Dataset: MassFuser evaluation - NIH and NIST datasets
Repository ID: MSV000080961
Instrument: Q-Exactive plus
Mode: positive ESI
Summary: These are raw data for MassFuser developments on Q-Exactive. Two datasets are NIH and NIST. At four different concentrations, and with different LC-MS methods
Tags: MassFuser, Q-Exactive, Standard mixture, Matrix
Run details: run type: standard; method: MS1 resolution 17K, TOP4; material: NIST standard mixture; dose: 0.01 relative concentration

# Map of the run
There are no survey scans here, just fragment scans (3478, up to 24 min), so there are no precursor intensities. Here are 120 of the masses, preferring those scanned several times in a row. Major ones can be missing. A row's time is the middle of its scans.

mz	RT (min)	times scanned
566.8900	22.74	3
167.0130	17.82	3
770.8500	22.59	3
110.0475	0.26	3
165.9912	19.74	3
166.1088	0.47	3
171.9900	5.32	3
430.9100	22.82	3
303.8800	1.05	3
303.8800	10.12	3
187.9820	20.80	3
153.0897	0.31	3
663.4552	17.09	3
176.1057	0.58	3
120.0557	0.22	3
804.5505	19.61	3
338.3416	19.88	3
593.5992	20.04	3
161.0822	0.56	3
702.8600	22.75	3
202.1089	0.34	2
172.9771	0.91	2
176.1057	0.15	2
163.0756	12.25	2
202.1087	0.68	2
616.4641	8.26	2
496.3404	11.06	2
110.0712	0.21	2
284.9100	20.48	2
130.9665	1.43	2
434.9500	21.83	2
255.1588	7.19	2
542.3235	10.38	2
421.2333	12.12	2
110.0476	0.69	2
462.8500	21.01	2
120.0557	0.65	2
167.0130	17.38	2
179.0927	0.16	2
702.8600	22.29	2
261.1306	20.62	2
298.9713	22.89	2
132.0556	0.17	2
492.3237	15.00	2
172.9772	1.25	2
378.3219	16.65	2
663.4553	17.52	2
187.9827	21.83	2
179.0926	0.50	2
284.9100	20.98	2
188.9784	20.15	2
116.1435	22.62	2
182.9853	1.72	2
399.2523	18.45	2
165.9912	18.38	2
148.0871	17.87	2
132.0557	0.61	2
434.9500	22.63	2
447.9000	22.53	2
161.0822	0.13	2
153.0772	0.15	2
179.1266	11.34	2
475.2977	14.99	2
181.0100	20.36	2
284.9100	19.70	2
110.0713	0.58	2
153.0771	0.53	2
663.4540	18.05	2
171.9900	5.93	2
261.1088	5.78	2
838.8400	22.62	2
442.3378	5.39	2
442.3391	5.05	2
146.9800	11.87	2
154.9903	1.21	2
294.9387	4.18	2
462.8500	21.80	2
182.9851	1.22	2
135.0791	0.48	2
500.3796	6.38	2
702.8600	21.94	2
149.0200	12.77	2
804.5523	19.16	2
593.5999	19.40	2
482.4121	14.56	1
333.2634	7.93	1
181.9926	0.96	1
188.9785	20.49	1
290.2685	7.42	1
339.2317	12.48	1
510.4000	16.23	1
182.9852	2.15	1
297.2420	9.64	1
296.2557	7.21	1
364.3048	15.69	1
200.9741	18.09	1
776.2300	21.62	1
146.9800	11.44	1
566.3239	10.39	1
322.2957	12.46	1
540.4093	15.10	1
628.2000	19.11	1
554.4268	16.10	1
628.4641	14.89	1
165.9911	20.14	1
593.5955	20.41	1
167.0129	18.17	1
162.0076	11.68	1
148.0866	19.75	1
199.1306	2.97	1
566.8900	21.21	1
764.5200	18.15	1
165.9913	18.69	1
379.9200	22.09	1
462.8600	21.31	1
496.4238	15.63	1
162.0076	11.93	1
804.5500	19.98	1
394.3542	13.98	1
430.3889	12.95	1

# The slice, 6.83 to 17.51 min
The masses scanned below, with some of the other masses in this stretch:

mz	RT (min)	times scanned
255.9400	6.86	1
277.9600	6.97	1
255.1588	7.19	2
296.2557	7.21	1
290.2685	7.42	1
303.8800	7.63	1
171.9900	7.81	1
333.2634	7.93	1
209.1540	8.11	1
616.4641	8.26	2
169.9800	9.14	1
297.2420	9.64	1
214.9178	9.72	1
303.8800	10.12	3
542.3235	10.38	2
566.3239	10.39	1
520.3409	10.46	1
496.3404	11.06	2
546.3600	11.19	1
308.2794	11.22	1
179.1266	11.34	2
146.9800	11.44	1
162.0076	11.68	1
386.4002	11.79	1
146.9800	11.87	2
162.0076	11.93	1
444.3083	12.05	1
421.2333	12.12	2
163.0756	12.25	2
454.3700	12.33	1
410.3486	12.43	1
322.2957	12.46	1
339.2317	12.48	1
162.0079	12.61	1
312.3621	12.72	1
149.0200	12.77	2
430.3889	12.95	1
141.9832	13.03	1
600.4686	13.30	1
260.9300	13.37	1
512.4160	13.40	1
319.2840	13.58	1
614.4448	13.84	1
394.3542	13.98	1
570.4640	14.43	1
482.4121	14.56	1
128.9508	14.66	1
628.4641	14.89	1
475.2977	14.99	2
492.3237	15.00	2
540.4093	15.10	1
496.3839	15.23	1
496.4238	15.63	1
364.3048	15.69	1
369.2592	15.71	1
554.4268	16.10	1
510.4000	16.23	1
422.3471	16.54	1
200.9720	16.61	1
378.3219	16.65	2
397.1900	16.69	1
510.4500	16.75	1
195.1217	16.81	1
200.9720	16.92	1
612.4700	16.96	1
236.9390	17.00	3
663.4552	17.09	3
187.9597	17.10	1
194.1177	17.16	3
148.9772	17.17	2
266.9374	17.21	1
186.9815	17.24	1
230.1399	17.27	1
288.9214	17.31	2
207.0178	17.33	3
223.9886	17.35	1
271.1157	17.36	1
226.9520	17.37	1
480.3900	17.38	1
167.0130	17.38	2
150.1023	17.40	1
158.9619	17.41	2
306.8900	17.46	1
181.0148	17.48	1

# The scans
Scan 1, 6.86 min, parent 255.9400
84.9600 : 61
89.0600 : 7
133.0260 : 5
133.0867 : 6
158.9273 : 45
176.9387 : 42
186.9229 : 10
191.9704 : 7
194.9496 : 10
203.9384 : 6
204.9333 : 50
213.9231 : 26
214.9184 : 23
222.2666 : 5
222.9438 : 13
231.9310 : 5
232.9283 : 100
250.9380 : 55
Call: Reads as inorganic or metal-containing ion. Estimated probability 0.80.

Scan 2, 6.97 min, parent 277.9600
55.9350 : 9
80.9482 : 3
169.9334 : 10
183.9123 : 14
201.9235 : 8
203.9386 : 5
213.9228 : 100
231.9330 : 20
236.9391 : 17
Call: Reads as inorganic or metal-containing ion. Estimated probability 0.80.

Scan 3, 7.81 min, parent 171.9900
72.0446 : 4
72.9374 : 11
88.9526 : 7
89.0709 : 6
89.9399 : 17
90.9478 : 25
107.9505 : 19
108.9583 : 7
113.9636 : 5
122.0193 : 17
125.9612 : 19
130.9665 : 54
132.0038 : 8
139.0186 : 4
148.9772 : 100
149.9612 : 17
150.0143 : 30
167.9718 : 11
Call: Reads as inorganic or metal-containing ion. Estimated probability 0.80.

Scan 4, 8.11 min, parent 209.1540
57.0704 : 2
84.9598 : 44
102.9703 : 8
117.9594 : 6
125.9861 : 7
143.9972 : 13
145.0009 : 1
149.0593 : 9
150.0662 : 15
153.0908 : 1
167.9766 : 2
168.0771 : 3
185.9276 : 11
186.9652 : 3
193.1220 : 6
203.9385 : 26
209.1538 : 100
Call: Best ion formula, uncertain: C13H21O2+. This spectrum alone may not be enough to confirm it.

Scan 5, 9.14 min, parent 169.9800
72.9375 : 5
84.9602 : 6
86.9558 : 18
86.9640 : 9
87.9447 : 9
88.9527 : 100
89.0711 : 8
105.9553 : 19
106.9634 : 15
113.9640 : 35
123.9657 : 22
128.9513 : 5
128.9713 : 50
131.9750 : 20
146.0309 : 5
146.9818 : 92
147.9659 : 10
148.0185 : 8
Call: Reads as inorganic or metal-containing ion. Estimated probability 0.80.

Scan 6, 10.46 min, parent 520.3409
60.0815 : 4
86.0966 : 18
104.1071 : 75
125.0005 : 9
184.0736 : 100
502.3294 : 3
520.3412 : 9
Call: lysophosphatidylcholine; LPC 18:2; C26H50NO7P; [M+H]+.
Peak assignments:
- 520.3412 C26H51NO7P+ (precursor)
- 184.0736 C5H15NO4P+
- 125.0005 C2H6O4P+
- 104.1071 C5H14NO+
- 86.0966 C5H12N+
- 60.0815 C3H10N+

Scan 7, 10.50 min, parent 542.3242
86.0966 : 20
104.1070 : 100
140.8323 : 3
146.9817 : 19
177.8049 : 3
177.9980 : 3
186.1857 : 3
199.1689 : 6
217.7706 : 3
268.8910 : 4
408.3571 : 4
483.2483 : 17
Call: Comes out with scan 6, and together they fit one molecule, C26H50NO7P, as [M+H]+ there and [M+Na]+ here. So this ion is probably C26H50NNaO7P+.
Peak assignments:
- 483.2483 C23H41NaO7P+ loss of C3H9N
- 199.1689 C12H23O2+
- 146.9817 C2H5NaO4P+
- 104.1070 C5H14NO+
- 86.0966 C5H12N+

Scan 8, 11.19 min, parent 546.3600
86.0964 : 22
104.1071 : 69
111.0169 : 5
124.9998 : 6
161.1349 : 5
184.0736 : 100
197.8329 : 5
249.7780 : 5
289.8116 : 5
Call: A weak lead: LPC 20:3, C28H52NO7P, [M+H]+. This scan alone may not settle the call. Estimated probability 0.58.
Peak assignments:
- 184.0736 C5H15NO4P+
- 124.9998 C2H6O4P+
- 104.1071 C5H14NO+
- 86.0964 C5H12N+

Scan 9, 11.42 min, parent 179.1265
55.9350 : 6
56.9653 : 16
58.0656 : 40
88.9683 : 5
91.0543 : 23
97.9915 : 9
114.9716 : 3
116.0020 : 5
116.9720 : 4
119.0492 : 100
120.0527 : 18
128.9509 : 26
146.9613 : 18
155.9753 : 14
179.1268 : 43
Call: Likely trimethyl(phenacyl)azanium, C[N+](C)(C)CC(=O)c1ccccc1 (C11H16NO, [M]+). What was isolated is the M+1 isotope of that ion. Estimated probability 0.71.

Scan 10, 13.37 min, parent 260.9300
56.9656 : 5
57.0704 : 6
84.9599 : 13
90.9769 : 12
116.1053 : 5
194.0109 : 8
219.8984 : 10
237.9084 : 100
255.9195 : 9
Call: Reads as inorganic or metal-containing ion. Estimated probability 0.80.

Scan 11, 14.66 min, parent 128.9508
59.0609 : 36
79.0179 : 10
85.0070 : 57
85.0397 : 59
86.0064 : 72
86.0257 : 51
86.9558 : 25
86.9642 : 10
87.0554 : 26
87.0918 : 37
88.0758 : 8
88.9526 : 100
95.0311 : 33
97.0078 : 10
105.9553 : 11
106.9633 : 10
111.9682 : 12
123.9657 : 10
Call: Unassigned.

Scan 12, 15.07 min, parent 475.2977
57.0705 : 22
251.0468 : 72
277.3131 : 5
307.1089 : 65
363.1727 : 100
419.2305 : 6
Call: [M+H]+ of C28H43O4P; best candidate, uncertain: bis(2,4-ditert-butylphenyl) hydrogen phosphate, CC(C)(C)c1ccc(OP(=O)(O)Oc2ccc(C(C)(C)C)cc2C(C)(C)C)c(C(C)(C)C)c1. Estimated probability 0.59. Likely class: Organic phosphoric acids and derivatives.
Peak assignments:
- 363.1727 C20H28O4P+ loss of C8H16
- 307.1089 C16H20O4P+ loss of C12H24
- 251.0468 C12H12O4P+
- 57.0705 C4H9+
Structure candidates for C28H43O4P [M+H]+, most likely first:
- bis(2,4-ditert-butylphenyl) hydrogen phosphate, CC(C)(C)c1ccc(OP(=O)(O)Oc2ccc(C(C)(C)C)cc2C(C)(C)C)c(C(C)(C)C)c1 (0.59)
- other (0.41)

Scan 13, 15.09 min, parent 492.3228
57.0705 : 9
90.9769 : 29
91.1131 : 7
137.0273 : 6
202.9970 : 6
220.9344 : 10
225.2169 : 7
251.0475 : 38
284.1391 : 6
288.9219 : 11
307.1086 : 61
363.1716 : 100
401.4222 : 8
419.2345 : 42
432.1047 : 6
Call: Appears at about the same time as scan 12, and the two masses fit one molecule, C28H43O4P, as [M+H]+ there and [M+NH4]+ here. [M+NH4]+ of C28H43O4P; best candidate, uncertain: bis(2,4-ditert-butylphenyl) hydrogen phosphate, CC(C)(C)c1ccc(OP(=O)(O)Oc2ccc(C(C)(C)C)cc2C(C)(C)C)c(C(C)(C)C)c1. Estimated probability 0.62. Likely class: Organic phosphoric acids and derivatives.
Peak assignments:
- 419.2345 C24H36O4P+ loss of C4H11N
- 363.1716 C20H28O4P+ loss of C8H19N
- 307.1086 C16H20O4P+ loss of C12H27N
- 284.1391 C14H23NO3P+
- 57.0705 C4H9+
Structure candidates for C28H43O4P [M+NH4]+, most likely first:
- bis(2,4-ditert-butylphenyl) hydrogen phosphate, CC(C)(C)c1ccc(OP(=O)(O)Oc2ccc(C(C)(C)C)cc2C(C)(C)C)c(C(C)(C)C)c1 (0.62)
- bis(2,6-ditert-butylphenyl) hydrogen phosphate, CC(C)(C)c1cccc(C(C)(C)C)c1OP(=O)(O)Oc1c(C(C)(C)C)cccc1C(C)(C)C (0.04)
- bis(3,5-ditert-butylphenyl) hydrogen phosphate, CC(C)(C)c1cc(OP(=O)(O)Oc2cc(C(C)(C)C)cc(C(C)(C)C)c2)cc(C(C)(C)C)c1 (0.03)
- other (0.31)

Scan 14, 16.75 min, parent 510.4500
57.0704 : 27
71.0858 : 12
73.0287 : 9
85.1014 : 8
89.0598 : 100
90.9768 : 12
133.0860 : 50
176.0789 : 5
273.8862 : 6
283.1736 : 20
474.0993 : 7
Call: Unknown.

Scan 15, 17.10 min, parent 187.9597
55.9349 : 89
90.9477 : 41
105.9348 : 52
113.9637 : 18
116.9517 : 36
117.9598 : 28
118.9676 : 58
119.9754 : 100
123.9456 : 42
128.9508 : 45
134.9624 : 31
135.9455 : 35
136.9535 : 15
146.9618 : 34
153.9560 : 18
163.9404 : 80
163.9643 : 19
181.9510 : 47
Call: Reads as inorganic or metal-containing ion. Estimated probability 0.80.

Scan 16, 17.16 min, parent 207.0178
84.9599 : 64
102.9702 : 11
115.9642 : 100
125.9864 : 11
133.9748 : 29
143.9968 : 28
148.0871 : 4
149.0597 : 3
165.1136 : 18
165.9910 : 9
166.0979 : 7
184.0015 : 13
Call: Reads as inorganic or metal-containing ion. Estimated probability 0.80.

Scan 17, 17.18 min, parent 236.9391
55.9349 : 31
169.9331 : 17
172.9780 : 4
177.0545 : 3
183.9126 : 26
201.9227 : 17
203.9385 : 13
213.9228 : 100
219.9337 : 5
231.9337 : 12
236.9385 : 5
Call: Reads as inorganic or metal-containing ion. Estimated probability 0.80.

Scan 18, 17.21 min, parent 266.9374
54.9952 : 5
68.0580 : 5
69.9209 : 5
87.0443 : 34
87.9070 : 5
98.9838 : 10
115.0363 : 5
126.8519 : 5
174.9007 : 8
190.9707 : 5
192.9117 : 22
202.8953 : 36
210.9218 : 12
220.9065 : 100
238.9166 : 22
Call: Reads as inorganic or metal-containing ion. Estimated probability 0.80.

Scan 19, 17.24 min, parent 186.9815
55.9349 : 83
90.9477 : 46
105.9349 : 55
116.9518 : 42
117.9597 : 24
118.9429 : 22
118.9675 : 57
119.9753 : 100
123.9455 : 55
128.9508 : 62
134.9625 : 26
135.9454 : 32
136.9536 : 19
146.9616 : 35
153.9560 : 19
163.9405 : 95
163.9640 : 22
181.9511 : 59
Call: Reads as inorganic or metal-containing ion. Estimated probability 0.80.

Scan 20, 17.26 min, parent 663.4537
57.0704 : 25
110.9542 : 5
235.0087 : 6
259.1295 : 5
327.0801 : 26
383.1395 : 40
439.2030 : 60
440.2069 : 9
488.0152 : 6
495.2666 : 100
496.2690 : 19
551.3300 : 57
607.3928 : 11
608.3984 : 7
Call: Likely Tris(2,4-di-tert-butylphenyl)phosphate, CC(C)(C)c1ccc(OP(=O)(Oc2ccc(C(C)(C)C)cc2C(C)(C)C)Oc2ccc(C(C)(C)C)cc2C(C)(C)C)c(C(C)(C)C)c1 (C42H63O4P, [M+H]+). Estimated probability 0.81. Likely class: Organic phosphoric acids and derivatives.
Peak assignments:
- 607.3928 C38H56O4P+ loss of C4H8
- 551.3300 C34H48O4P+ loss of C8H16
- 495.2666 C30H40O4P+ loss of C12H24
- 439.2030 C26H32O4P+
- 383.1395 C22H24O4P+
- 57.0704 C4H9+ from *C(C)(C)C
Structure candidates for C42H63O4P [M+H]+, most likely first:
- Tris(2,4-di-tert-butylphenyl)phosphate, CC(C)(C)c1ccc(OP(=O)(Oc2ccc(C(C)(C)C)cc2C(C)(C)C)Oc2ccc(C(C)(C)C)cc2C(C)(C)C)c(C(C)(C)C)c1 (0.81)
- other (0.19)

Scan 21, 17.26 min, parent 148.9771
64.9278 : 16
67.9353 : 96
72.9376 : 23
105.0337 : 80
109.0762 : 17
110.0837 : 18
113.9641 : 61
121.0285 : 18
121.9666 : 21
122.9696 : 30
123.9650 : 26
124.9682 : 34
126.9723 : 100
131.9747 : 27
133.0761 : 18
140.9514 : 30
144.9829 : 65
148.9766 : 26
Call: Reads as inorganic or metal-containing ion. Estimated probability 0.80.

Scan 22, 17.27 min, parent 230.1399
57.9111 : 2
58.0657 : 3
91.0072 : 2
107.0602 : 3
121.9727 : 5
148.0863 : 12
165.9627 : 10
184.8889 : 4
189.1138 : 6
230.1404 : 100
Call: Composition C12H16N5+; not identified further. This scan alone may not settle the call.

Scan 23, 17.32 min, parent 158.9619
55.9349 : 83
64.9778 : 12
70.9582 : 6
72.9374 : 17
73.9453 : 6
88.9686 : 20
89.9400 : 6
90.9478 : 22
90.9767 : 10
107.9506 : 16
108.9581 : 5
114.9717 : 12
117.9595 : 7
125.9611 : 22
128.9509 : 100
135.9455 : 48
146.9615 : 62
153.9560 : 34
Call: Reads as salt cluster ion. Estimated probability 0.80.

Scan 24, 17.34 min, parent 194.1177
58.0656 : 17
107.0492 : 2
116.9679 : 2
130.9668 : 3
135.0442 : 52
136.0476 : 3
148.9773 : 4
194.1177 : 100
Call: [M]+ of C11H16NO2; best candidate, uncertain: (4-carboxyphenyl)methyl-trimethylazanium, C[N+](C)(C)Cc1ccc(C(=O)O)cc1. Estimated probability 0.57.
Peak assignments:
- 194.1177 C11H16NO2+ (precursor)
- 135.0442 C8H7O2+ loss of C3H9N
- 107.0492 C7H7O+ loss of C4H9NO
- 58.0656 C3H8N+ loss of C8H8O2
Structure candidates for C11H16NO2 [M]+, most likely first:
- (4-carboxyphenyl)methyl-trimethylazanium, C[N+](C)(C)Cc1ccc(C(=O)O)cc1 (0.57)
- (3-carboxyphenyl)methyl-trimethylazanium, C[N+](C)(C)Cc1cccc(C(=O)O)c1 (0.06)
- other (0.37)

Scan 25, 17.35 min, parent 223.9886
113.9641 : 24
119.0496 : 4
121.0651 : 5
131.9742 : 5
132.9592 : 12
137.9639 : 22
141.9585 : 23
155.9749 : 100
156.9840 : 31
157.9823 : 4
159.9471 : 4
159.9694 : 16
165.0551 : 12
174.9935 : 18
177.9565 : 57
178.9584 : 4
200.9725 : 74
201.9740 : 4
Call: Reads as inorganic or metal-containing ion. Estimated probability 0.80.

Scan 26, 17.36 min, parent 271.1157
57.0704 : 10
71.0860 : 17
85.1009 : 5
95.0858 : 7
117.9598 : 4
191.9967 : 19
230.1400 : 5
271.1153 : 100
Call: Unassigned.

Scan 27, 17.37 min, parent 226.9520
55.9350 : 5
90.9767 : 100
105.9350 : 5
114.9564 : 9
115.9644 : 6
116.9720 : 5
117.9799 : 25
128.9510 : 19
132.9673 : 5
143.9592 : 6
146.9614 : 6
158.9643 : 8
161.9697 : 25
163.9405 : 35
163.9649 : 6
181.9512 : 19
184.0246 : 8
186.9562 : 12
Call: Reads as salt cluster ion. Estimated probability 0.80.

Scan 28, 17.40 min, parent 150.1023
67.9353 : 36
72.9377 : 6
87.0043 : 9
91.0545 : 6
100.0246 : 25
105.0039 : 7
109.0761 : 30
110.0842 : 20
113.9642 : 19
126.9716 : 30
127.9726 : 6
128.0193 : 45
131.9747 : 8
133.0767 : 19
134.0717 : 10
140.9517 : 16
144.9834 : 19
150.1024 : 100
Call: Best ion formula, uncertain: C8H12N3+.

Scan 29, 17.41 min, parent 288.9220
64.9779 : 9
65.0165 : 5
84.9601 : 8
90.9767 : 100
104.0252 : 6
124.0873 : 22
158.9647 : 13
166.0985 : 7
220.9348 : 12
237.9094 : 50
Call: Reads as inorganic or metal-containing ion. Estimated probability 0.80.

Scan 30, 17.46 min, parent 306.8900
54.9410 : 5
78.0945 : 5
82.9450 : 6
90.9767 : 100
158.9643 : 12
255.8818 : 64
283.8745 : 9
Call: Reads as inorganic or metal-containing ion. Estimated probability 0.80.

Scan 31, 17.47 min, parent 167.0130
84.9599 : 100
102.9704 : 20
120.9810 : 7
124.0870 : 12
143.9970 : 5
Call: Reads as inorganic or metal-containing ion. Estimated probability 0.80.

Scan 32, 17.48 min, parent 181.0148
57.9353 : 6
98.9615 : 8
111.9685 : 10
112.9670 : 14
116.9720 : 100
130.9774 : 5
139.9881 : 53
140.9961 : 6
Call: Reads as inorganic or metal-containing ion. Estimated probability 0.80.

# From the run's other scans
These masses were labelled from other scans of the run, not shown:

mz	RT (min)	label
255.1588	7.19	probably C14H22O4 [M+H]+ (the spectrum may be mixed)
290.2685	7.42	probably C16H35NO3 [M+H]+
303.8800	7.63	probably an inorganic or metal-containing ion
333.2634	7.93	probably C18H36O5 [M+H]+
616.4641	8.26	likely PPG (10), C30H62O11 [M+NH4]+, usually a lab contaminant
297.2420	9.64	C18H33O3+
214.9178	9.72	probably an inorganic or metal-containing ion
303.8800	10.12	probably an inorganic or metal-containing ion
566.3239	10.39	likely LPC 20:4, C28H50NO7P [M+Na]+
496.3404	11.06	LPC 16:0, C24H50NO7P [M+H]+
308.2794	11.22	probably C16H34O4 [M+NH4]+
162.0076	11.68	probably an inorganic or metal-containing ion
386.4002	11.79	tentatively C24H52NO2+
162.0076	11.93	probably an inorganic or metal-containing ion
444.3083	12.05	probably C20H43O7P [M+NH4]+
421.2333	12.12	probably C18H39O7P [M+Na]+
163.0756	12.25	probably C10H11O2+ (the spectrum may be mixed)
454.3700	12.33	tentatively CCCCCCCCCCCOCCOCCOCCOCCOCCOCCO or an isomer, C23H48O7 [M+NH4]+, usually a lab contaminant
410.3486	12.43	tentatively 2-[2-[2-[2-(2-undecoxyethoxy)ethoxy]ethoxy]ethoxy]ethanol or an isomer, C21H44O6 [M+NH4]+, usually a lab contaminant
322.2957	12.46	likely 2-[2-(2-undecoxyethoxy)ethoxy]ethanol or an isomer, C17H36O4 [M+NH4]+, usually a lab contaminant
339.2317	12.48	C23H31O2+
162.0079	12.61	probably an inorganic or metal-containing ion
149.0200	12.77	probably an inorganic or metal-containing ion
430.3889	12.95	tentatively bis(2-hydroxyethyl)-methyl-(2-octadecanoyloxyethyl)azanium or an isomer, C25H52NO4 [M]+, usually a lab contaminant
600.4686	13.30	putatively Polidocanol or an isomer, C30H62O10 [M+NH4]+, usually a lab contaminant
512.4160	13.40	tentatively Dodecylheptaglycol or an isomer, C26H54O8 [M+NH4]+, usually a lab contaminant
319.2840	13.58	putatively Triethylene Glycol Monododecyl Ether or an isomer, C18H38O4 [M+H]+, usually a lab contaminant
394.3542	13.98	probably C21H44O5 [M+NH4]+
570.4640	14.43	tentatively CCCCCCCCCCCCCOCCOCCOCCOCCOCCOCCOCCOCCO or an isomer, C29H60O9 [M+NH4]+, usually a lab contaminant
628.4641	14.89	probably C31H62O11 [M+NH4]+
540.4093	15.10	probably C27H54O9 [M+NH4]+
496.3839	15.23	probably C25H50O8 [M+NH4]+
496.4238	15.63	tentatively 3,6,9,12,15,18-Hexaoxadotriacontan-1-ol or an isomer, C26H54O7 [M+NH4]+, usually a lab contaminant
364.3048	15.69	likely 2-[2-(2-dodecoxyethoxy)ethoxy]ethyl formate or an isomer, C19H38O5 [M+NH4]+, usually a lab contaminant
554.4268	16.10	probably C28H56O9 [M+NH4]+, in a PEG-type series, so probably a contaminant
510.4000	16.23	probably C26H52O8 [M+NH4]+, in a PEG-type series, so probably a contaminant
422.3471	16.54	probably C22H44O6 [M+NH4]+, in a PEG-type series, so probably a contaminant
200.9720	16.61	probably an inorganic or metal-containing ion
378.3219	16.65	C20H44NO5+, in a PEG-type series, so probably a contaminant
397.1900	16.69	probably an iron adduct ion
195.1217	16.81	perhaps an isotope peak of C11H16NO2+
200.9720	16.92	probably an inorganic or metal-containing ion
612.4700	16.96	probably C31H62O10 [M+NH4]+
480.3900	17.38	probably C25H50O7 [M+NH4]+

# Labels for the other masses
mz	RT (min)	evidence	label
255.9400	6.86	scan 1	probably an inorganic or metal-containing ion
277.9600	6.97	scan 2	probably an inorganic or metal-containing ion
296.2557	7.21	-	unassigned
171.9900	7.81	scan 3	probably an inorganic or metal-containing ion
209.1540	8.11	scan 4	tentatively C13H21O2+
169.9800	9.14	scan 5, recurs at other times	probably an inorganic or metal-containing ion (perhaps background, or a peak's tail)
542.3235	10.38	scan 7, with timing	probably [M+Na]+ of the molecule that gives 520.3409 (LPC 18:2)
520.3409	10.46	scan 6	LPC 18:2, C26H50NO7P [M+H]+
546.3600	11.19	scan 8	tentatively LPC 20:3, C28H52NO7P [M+H]+
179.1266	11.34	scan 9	perhaps an isotope peak of C11H16NO+
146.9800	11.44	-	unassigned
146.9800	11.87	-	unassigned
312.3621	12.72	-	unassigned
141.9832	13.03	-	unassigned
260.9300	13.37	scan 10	probably an inorganic or metal-containing ion
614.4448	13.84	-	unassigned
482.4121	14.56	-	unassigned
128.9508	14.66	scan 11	unassigned
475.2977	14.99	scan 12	tentatively bis(2,4-ditert-butylphenyl) hydrogen phosphate, C28H43O4P [M+H]+, usually a lab contaminant
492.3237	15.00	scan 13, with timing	probably [M+NH4]+ of the molecule that gives 475.2977 (C28H43O4P), usually a lab contaminant
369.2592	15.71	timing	probably [M+Na]+ of the molecule that gives 364.3048 (likely 2-[2-(2-dodecoxyethoxy)ethoxy]ethyl formate or an isomer), usually a lab contaminant
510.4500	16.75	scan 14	unassigned
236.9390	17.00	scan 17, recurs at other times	probably an inorganic or metal-containing ion (perhaps background, or a peak's tail)
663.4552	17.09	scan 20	likely Tris(2,4-di-tert-butylphenyl)phosphate, C42H63O4P [M+H]+, usually a lab contaminant
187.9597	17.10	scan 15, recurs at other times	probably an inorganic or metal-containing ion (perhaps background, or a peak's tail)
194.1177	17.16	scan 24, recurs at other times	tentatively (4-carboxyphenyl)methyl-trimethylazanium, C11H16NO2 [M]+, usually a lab contaminant (perhaps background, or a peak's tail)
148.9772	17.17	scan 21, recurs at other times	probably an inorganic or metal-containing ion (perhaps background, or a peak's tail)
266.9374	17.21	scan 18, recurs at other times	probably an inorganic or metal-containing ion (perhaps background, or a peak's tail)
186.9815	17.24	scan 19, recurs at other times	probably an inorganic or metal-containing ion (perhaps background, or a peak's tail)
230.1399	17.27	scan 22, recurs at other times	probably C12H16N5+ (perhaps background, or a peak's tail)
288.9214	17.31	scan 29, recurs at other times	probably an inorganic or metal-containing ion (perhaps background, or a peak's tail)
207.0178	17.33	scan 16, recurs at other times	probably an inorganic or metal-containing ion (perhaps background, or a peak's tail)
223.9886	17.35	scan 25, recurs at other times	probably an inorganic or metal-containing ion (perhaps background, or a peak's tail)
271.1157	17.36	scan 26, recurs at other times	unassigned (perhaps background, or a peak's tail)
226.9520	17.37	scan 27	probably a salt cluster ion
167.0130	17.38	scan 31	probably an inorganic or metal-containing ion
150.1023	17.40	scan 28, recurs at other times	tentatively C8H12N3+ (perhaps background, or a peak's tail)
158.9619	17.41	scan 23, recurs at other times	probably a salt cluster ion (perhaps background, or a peak's tail)
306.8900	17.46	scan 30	probably an inorganic or metal-containing ion
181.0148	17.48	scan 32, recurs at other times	probably an inorganic or metal-containing ion (perhaps background, or a peak's tail)

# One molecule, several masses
- At 10.46 min, 2 masses probably come from one molecule, LPC 18:2 (C26H50NO7P): 520.3409 [M+H]+ and 542.3235 [M+Na]+.
- At 14.99 min, 2 masses probably come from one molecule, tentatively bis(2,4-ditert-butylphenyl) hydrogen phosphate (C28H43O4P), usually a lab contaminant: 475.2977 [M+H]+ and 492.3237 [M+NH4]+.
- At 15.69 min, 2 masses probably come from one molecule, likely 2-[2-(2-dodecoxyethoxy)ethoxy]ethyl formate or an isomer (C19H38O5), usually a lab contaminant: 364.3048 [M+NH4]+ and 369.2592 [M+Na]+.